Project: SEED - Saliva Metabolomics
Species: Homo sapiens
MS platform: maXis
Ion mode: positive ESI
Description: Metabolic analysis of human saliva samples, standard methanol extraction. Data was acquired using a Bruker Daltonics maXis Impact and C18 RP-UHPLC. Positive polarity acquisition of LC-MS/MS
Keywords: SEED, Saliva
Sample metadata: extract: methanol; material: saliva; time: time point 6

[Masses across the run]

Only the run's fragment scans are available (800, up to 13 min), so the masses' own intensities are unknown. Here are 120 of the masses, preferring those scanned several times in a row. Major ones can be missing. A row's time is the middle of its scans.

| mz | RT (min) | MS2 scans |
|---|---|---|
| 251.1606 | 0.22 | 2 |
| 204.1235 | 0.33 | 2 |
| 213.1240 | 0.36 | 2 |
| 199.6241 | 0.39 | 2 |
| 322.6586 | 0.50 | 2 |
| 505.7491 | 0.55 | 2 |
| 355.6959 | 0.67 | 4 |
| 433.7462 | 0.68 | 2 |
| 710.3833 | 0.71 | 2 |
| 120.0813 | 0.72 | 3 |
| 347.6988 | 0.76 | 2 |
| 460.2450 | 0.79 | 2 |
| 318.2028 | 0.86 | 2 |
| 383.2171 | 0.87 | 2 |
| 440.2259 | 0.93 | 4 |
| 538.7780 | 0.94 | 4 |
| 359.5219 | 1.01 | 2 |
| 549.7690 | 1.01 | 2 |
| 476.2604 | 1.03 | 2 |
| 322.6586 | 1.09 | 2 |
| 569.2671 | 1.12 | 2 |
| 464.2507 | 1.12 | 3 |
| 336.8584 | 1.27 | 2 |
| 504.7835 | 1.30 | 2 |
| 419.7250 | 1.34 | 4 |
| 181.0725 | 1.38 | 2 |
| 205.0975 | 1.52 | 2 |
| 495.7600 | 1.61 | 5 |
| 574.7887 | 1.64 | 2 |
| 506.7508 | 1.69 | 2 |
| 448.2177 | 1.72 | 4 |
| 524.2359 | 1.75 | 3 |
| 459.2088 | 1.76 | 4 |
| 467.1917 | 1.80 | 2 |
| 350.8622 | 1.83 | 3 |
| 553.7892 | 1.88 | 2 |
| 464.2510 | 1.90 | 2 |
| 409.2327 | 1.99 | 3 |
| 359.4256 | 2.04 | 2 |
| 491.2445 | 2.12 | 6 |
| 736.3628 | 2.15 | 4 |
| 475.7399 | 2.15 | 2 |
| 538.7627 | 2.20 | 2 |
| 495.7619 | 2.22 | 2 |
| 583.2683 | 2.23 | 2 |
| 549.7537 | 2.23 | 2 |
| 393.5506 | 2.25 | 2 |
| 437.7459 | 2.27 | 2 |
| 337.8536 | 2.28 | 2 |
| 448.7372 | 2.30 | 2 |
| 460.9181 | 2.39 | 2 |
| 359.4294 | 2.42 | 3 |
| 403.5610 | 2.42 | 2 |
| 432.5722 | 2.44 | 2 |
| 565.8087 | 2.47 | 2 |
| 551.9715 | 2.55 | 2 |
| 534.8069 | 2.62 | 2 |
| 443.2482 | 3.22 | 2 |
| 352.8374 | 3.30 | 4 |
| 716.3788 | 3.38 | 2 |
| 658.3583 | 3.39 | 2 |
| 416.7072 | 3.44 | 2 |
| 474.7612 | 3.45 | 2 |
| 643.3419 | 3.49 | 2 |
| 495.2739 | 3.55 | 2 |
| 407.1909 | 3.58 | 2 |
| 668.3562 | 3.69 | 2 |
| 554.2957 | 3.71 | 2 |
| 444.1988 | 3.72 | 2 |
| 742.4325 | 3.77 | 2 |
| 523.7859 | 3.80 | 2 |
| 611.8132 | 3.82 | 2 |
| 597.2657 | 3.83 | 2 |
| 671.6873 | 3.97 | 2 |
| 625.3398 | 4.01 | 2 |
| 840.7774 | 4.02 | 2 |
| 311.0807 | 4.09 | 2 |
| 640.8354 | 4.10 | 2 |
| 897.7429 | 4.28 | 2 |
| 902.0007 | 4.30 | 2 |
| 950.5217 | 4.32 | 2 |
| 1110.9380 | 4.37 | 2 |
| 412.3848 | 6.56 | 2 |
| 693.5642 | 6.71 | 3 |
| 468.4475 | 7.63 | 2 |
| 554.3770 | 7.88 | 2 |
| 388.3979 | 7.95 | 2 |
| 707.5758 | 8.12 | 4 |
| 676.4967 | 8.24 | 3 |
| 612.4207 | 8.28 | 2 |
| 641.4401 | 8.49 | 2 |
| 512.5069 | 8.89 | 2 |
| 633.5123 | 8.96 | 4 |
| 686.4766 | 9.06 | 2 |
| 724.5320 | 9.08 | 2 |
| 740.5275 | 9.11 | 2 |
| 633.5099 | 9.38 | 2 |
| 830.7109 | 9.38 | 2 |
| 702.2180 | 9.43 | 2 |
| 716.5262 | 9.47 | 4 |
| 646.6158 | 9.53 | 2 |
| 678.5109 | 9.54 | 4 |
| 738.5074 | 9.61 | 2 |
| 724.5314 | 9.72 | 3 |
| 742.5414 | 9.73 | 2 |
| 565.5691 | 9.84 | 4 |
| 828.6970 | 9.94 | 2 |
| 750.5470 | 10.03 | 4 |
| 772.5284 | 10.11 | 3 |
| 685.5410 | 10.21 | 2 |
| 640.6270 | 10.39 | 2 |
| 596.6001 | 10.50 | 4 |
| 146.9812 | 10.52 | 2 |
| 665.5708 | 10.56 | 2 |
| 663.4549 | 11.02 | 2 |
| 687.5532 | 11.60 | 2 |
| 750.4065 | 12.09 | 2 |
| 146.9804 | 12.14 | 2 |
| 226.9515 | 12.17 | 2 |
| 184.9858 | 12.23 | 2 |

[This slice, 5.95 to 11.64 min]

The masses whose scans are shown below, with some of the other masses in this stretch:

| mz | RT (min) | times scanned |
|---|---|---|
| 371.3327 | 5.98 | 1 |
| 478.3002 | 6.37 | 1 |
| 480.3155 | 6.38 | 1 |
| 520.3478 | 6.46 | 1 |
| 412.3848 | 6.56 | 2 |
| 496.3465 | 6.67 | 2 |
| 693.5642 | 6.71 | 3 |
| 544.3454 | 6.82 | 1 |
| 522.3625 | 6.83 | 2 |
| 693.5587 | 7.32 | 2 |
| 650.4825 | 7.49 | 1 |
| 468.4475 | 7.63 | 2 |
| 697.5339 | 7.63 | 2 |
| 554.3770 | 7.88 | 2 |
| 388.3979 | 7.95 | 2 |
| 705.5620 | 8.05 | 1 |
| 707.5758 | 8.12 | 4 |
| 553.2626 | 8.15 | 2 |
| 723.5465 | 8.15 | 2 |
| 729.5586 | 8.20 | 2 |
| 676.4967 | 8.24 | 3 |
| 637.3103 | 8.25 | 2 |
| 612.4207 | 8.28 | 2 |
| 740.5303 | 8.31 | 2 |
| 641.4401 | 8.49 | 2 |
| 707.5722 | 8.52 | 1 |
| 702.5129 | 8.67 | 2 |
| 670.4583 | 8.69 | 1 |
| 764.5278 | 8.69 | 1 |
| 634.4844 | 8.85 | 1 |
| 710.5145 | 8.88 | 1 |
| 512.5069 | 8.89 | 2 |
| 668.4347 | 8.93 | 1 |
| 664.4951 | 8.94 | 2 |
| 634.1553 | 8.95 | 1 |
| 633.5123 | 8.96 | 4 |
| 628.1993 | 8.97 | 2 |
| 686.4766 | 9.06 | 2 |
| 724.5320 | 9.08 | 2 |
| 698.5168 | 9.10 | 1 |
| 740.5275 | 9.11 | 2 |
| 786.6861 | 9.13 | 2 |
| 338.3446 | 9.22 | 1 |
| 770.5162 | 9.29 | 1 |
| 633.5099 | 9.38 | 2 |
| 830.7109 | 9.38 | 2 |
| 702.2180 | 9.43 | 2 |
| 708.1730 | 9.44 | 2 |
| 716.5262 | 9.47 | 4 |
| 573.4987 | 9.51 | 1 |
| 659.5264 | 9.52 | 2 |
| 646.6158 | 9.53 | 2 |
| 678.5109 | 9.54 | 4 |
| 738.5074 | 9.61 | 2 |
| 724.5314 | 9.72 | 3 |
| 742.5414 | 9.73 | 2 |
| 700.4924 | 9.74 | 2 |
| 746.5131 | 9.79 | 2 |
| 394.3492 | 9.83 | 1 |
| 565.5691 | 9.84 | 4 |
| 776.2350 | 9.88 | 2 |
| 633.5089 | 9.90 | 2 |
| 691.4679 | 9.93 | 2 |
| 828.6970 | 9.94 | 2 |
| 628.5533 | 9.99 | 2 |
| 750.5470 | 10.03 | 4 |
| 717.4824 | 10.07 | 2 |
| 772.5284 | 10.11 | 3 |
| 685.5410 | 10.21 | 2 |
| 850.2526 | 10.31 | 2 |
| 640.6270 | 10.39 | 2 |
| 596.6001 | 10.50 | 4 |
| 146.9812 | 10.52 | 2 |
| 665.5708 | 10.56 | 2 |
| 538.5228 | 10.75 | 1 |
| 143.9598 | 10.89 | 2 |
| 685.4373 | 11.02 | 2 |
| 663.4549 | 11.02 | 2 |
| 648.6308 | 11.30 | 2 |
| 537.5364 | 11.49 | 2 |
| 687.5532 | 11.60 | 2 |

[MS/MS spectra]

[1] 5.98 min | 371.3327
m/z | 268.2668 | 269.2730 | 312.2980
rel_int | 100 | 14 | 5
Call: Ion formula probably C21H43N2O3+. (p = 0.77)

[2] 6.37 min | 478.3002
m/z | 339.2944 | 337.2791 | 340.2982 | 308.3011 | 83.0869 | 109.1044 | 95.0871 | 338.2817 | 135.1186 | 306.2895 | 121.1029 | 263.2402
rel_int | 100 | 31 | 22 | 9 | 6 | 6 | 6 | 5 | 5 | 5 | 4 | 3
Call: Precursor loses C2H8NO4P to 337.2791. By mass alone: 95.0871 C7H11+, 83.0869 C6H11+.

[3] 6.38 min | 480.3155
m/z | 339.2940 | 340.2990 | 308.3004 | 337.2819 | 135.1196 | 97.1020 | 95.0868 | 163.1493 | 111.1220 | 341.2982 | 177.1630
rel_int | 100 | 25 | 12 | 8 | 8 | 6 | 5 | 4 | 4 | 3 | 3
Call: Ion formula C23H47NO7P+; adduct and structure open. (p = 1.00) Class: Glycerophospholipids.

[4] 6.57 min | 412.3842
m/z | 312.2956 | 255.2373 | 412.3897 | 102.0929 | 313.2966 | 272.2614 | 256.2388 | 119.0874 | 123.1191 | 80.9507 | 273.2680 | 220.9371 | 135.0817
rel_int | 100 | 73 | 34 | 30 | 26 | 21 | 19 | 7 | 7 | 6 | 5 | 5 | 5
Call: Ion formula C25H50NO3+; adduct and structure open. A better scan would help confirm this. Some main peaks are unassigned, so the spectrum may be mixed.

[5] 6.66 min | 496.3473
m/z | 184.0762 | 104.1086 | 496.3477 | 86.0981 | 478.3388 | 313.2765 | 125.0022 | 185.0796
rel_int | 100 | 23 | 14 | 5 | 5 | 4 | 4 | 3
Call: Ion formula C24H51NO7P+; adduct and structure open. (p = 0.99) Class: Glycerophospholipids.

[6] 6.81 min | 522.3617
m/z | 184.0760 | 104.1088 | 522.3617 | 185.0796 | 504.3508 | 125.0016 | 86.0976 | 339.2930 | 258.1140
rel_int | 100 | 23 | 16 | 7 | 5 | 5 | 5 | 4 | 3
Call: Peaks explained: 504.3508 C26H51NO6P+, 125.0016 C2H6O4P+, 104.1088 C5H14NO+, 86.0976 C5H12N+. Ion formula C26H53NO7P+; adduct and structure open. (p = 1.00) Class: Glycerophospholipids.

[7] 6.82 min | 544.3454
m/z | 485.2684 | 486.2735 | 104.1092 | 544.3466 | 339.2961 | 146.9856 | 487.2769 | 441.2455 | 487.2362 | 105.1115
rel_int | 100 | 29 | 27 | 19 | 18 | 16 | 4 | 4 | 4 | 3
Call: Precursor loses C3H9N to 485.2684. Tentatively the lipid LPC 18:1 (C26H52NO7P, [M+Na]+). (p = 0.59)

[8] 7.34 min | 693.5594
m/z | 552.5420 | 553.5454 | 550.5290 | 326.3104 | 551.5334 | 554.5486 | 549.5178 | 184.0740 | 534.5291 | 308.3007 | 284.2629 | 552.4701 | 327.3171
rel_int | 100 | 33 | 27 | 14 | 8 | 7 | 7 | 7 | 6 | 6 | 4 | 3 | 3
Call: Ion formula C37H78N2O7P+; adduct and structure open. (p = 0.92) Class: Organic phosphoric acids and derivatives.

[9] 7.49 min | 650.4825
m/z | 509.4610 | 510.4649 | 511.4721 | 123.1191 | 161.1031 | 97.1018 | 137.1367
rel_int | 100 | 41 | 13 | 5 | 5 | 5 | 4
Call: Fragments: 511.4721 C32H63O4+, 509.4610 C32H61O4+, 97.1018 C7H13+. Ion formula C34H69NO8P+; adduct and structure open. (p = 1.00) Class: Glycerophospholipids.

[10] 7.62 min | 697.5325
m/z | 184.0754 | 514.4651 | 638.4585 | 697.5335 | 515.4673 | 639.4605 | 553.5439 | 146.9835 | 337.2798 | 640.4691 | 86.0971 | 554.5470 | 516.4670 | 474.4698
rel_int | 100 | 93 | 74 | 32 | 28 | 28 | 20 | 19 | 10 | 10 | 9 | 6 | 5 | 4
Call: Ion formula C37H75N2NaO6P+; adduct and structure open. (p = 0.98)

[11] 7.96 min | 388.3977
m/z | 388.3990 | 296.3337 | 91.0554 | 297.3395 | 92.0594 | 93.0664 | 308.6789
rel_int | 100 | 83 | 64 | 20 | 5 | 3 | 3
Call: [M]+ of C27H50N: N-Benzyldimethylstearyl ammonium, CCCCCCCCCCCCCCCCCC[N+](C)(C)Cc1ccccc1, or an isomer much like it. (p = 0.96)

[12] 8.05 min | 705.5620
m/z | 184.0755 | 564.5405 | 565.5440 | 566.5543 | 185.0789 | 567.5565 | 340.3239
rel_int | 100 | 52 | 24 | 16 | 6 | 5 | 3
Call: Ion formula C38H78N2O7P+; adduct and structure open. (p = 0.96)

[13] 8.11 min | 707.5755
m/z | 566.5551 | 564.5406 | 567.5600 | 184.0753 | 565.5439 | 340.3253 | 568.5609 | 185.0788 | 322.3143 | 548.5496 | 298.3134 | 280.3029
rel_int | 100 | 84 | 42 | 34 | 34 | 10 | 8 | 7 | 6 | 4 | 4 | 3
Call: Ion formula C38H80N2O7P+; adduct and structure open. (p = 0.96) Class: Organic phosphoric acids and derivatives.

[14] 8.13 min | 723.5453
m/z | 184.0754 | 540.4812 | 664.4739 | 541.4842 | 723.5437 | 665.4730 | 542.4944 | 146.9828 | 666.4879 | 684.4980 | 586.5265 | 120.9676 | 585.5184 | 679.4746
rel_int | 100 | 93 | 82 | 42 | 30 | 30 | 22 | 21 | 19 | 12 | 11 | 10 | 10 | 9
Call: Ion formula C39H77N2NaO6P+; adduct and structure open. (p = 0.99) Class: Sphingolipids.

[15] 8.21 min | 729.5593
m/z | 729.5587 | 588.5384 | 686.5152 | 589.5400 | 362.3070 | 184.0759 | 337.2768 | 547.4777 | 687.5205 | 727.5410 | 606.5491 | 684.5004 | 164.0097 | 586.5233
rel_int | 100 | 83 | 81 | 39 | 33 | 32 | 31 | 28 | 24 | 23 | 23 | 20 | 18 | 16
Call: Precursor loses C2H7N to 684.5004, C2H8NO4P to 588.5384. Ion formula probably C38H79N2NaO7P+. (p = 0.89) Class: Organic phosphoric acids and derivatives.

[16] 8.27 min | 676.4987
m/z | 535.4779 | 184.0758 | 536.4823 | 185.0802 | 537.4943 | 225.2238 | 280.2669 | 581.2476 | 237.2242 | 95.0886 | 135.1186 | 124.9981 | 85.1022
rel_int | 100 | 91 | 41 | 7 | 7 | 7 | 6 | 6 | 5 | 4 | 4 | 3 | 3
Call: Precursor loses C2H8NO4P to 535.4779. Ion formula C36H71NO8P+; adduct and structure open. (p = 0.95) Class: Glycerophospholipids. A better scan would help confirm this.

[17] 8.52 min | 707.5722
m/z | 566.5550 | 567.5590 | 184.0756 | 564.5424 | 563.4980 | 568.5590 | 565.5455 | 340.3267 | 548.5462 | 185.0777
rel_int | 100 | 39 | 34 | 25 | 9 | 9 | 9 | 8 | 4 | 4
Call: Ion formula C38H80N2O7P+; adduct and structure open. (p = 0.96) Class: Organic phosphoric acids and derivatives.

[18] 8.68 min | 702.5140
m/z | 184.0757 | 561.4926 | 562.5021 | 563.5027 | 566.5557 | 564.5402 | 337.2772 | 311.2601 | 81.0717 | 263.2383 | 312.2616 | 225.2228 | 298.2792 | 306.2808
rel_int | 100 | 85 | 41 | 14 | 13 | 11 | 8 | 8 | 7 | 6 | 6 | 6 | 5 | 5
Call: Fragment formulas: 566.5557 C36H72NO3+, 564.5402 C36H70NO3+, 561.4926 C36H65O4+. Ion formula C38H73NO8P+; adduct and structure open. (p = 0.97) Class: Glycerophospholipids.

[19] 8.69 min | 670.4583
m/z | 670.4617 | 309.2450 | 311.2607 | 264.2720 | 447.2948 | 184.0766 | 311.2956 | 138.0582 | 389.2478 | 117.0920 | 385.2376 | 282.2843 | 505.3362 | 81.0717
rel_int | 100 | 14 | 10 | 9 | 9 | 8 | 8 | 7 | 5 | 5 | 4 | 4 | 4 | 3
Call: By mass alone: 81.0717 C6H9+.

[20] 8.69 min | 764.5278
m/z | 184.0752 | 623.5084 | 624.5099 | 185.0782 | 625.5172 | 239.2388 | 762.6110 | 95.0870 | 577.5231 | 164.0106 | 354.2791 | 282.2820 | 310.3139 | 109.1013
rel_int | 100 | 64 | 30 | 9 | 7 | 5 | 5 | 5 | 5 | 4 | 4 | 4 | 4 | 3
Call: Ion formula C43H75NO8P+; adduct and structure open. (p = 0.99) Class: Glycerophospholipids.

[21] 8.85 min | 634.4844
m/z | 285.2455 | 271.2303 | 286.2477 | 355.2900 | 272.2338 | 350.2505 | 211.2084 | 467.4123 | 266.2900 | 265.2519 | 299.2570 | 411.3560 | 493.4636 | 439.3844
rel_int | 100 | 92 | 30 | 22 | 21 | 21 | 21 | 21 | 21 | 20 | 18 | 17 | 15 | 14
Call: Precursor loses C2H8NO4P to 493.4636. Fragments: 467.4123 C29H55O4+, 350.2505 C17H37NO4P+, 285.2455 C17H33O3+, 211.2084 C14H27O+. Likely formula C34H68NO7P ([M+H]+, ion C34H69NO7P+). (p = 0.93) Class: Glycerophospholipids.

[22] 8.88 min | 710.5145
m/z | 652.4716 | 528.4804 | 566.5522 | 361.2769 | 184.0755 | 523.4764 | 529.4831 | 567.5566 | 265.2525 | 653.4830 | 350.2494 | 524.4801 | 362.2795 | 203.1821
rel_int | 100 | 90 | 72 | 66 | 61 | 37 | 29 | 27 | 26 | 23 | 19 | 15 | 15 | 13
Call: Ion formula C40H73NO7P+; adduct and structure open. (p = 0.99) Class: Glycerophospholipids.

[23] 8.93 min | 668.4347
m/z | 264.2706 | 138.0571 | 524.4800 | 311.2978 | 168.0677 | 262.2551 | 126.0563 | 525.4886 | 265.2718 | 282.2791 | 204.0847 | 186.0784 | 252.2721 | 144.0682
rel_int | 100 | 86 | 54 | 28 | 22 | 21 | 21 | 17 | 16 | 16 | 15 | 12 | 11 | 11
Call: Unknown.

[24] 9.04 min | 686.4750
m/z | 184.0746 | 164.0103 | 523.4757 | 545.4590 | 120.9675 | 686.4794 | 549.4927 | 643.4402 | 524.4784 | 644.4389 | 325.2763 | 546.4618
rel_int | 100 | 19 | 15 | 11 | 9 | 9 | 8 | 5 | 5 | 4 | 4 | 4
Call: Ion formula C35H70NNaO8P+; adduct and structure open. (p = 0.96) Class: Glycerophospholipids.

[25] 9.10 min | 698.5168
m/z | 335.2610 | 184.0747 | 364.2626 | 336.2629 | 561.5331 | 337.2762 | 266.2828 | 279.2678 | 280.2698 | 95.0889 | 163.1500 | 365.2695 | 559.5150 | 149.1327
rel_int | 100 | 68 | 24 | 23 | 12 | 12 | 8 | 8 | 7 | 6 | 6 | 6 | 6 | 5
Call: Ion formula C39H73NO7P+; adduct and structure open. (p = 0.97) Class: Glycerophospholipids.

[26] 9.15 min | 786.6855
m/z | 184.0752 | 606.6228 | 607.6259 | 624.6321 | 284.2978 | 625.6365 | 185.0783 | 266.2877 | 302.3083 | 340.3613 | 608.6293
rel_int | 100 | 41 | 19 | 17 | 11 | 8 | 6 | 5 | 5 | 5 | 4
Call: [M+H]+ of HexCer 40:0;O2, C46H91NO8; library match, given at the level the spectrum supports. Sum composition; the individual chains are not resolved. Belongs to hexosylceramide.

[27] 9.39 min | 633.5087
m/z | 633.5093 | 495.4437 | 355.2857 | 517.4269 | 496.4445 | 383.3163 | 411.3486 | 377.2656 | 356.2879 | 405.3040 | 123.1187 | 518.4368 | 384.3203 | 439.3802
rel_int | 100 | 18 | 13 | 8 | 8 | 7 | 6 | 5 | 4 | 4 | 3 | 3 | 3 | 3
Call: Likely formula C37H70O6 ([M+Na]+, ion C37H70NaO6+). (p = 0.96) Class: Glycerolipids.

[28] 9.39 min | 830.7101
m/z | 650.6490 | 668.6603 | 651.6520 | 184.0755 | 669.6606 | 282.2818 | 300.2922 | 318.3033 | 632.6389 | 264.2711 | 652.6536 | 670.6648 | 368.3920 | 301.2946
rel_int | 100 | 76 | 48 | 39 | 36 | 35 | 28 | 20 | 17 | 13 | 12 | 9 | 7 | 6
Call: Best formula C48H95NO9 as [M+H]+; not identified further.

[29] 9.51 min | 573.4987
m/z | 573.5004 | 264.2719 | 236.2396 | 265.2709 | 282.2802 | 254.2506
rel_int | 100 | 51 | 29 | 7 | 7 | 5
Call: Ranked ion formulas (unconfirmed): C36H65N2O3+ 0.24.

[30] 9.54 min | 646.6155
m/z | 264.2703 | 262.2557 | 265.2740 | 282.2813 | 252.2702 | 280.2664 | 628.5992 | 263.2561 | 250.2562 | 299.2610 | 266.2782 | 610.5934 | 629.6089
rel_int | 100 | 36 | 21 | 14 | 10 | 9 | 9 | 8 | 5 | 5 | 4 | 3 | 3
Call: Assigned product ions: 282.2813 C18H36NO+, 264.2703 C18H34N+, 262.2557 C18H32N+, 252.2702 C17H34N+. ceramide; Cer 42:3;O2; C42H79NO3; [M+H]+. Only the total of carbons and double bonds is known.

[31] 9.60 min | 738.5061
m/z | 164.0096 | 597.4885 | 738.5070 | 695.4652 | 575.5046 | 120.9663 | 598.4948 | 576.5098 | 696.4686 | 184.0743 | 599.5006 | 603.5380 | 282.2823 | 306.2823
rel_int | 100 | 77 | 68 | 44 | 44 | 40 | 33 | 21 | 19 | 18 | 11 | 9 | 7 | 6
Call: Ion formula C39H74NNaO8P+; adduct and structure open. (p = 0.98) Class: Glycerophospholipids.

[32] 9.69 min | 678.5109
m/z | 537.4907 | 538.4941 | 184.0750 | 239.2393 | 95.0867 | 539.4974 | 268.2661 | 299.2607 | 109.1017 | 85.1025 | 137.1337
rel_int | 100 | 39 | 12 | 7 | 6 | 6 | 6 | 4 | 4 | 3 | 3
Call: Ion formula C36H73NO8P+; adduct and structure open. (p = 1.00) Class: Glycerophospholipids.

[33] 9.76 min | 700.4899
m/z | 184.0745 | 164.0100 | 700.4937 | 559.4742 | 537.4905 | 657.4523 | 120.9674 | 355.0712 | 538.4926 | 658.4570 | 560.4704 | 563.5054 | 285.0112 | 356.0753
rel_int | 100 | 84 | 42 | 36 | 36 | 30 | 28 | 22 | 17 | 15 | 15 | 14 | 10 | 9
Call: Precursor loses C2H8NO4P to 559.4742. Assigned product ions: 657.4523 C34H67NaO8P+, 563.5054 C34H68NaO4+, 559.4742 C34H64NaO4+, 120.9674 C2H2O4P+. Ion formula probably C36H72NNaO8P+. (p = 0.74) Class: Glycerophospholipids.

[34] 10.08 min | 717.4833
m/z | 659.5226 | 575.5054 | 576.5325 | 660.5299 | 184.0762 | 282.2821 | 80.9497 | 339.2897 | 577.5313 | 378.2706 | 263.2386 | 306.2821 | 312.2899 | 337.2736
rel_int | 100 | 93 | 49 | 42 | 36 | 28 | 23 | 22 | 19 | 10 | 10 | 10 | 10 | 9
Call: Unknown.

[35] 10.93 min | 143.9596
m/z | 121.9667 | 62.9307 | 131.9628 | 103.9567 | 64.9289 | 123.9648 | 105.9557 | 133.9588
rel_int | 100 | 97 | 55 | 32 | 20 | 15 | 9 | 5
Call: Reads as inorganic or metal-containing ion. (p = 0.80)

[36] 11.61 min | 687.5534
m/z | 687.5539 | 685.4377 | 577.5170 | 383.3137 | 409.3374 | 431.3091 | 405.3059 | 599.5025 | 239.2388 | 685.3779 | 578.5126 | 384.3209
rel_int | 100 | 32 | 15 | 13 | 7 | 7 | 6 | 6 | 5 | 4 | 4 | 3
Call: Ion formula C41H76NaO6+; adduct and structure open.

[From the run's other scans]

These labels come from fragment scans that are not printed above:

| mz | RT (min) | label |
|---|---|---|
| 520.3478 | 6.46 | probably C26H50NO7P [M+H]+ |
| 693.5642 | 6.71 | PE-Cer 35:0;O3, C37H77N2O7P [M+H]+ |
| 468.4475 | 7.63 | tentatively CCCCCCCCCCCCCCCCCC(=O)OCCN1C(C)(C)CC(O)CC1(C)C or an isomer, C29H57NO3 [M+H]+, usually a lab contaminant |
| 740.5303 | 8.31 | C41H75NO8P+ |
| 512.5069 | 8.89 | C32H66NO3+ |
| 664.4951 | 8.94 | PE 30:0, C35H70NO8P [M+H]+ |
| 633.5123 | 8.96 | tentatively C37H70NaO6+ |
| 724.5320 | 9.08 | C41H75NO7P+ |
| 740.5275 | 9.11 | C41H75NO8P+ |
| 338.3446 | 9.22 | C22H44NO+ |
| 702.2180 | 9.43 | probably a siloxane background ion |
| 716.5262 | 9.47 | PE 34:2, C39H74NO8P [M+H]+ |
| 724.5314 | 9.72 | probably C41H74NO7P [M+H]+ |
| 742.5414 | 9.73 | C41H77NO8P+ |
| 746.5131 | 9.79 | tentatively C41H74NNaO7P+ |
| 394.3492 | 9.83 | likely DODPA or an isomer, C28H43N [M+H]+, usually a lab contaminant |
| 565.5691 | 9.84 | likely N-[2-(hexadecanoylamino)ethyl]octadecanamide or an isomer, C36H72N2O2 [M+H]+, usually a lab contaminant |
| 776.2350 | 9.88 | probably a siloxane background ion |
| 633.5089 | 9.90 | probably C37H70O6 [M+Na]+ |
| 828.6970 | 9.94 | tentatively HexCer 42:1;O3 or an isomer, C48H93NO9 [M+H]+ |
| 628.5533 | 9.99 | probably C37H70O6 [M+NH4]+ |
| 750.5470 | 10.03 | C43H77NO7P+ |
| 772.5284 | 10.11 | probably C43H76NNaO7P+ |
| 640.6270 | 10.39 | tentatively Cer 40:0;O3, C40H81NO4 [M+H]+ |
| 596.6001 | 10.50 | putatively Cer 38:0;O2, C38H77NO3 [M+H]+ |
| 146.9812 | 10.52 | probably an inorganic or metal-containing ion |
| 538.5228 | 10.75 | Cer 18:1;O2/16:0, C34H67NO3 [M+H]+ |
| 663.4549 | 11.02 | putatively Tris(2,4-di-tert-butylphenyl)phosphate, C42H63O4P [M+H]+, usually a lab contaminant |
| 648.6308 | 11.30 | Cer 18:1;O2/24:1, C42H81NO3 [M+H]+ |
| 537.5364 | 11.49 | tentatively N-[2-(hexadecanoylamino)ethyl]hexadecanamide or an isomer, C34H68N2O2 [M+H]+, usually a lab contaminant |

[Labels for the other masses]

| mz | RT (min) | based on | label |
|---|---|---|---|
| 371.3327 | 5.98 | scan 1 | tentatively C21H43N2O3+ |
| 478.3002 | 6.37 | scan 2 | no label |
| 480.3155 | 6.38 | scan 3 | C23H47NO7P+ |
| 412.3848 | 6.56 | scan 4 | probably C25H50NO3+ (the spectrum may be mixed) |
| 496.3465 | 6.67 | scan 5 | C24H51NO7P+ |
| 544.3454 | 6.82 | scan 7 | tentatively LPC 18:1, C26H52NO7P [M+Na]+ |
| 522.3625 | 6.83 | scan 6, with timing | probably [M+H]+ of the molecule that gives 544.3454 (tentatively LPC 18:1) |
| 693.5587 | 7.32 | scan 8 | C37H78N2O7P+ |
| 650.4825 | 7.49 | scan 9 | C34H69NO8P+ |
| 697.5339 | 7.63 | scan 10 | C37H75N2NaO6P+ |
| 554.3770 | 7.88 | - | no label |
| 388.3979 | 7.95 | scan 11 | N-Benzyldimethylstearyl ammonium or an isomer, C27H50N [M]+, usually a lab contaminant |
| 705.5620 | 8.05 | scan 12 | C38H78N2O7P+ |
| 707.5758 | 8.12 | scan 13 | C38H80N2O7P+ |
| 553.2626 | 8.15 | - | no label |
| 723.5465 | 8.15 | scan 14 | C39H77N2NaO6P+ |
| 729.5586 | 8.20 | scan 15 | tentatively C38H79N2NaO7P+ |
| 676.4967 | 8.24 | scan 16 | probably C36H71NO8P+ |
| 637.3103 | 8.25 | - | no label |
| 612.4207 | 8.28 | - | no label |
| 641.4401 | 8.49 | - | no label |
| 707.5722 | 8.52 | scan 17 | C38H80N2O7P+ |
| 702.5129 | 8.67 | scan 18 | C38H73NO8P+ |
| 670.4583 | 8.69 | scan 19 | no label |
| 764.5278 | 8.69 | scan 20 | C43H75NO8P+ |
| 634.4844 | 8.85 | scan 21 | probably C34H68NO7P [M+H]+ |
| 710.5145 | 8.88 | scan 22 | C40H73NO7P+ |
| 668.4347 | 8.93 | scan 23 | no label |
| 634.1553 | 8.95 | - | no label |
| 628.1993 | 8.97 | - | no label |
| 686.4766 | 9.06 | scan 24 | C35H70NNaO8P+ |
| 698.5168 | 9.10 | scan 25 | C39H73NO7P+ |
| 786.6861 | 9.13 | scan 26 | putatively HexCer 40:0;O2, C46H91NO8 [M+H]+ |
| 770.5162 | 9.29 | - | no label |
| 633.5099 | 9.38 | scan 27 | probably C37H70O6 [M+Na]+ |
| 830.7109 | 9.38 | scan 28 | probably C48H95NO9 [M+H]+ |
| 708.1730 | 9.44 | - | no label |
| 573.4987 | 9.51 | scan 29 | no label |
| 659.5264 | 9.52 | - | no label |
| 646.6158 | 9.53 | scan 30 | Cer 42:3;O2, C42H79NO3 [M+H]+ |
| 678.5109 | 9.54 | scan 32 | C36H73NO8P+ |
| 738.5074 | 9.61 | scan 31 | C39H74NNaO8P+ |
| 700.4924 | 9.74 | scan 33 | tentatively C36H72NNaO8P+ |
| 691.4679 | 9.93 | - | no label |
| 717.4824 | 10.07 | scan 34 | no label |
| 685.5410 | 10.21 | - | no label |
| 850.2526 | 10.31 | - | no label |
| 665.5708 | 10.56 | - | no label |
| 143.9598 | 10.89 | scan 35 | probably an inorganic or metal-containing ion |
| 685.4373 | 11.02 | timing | probably [M+Na]+ of the molecule that gives 663.4549 (putatively Tris(2,4-di-tert-butylphenyl)phosphate), usually a lab contaminant |
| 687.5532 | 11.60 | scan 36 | probably C41H76NaO6+ |

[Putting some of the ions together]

- At 6.82 min, 2 masses probably come from one molecule, tentatively LPC 18:1 (C26H52NO7P): 544.3454 [M+Na]+ and 522.3625 [M+H]+.
- At 11.02 min, 2 masses probably come from one molecule, putatively Tris(2,4-di-tert-butylphenyl)phosphate (C42H63O4P), usually a lab contaminant: 663.4549 [M+H]+ and 685.4373 [M+Na]+.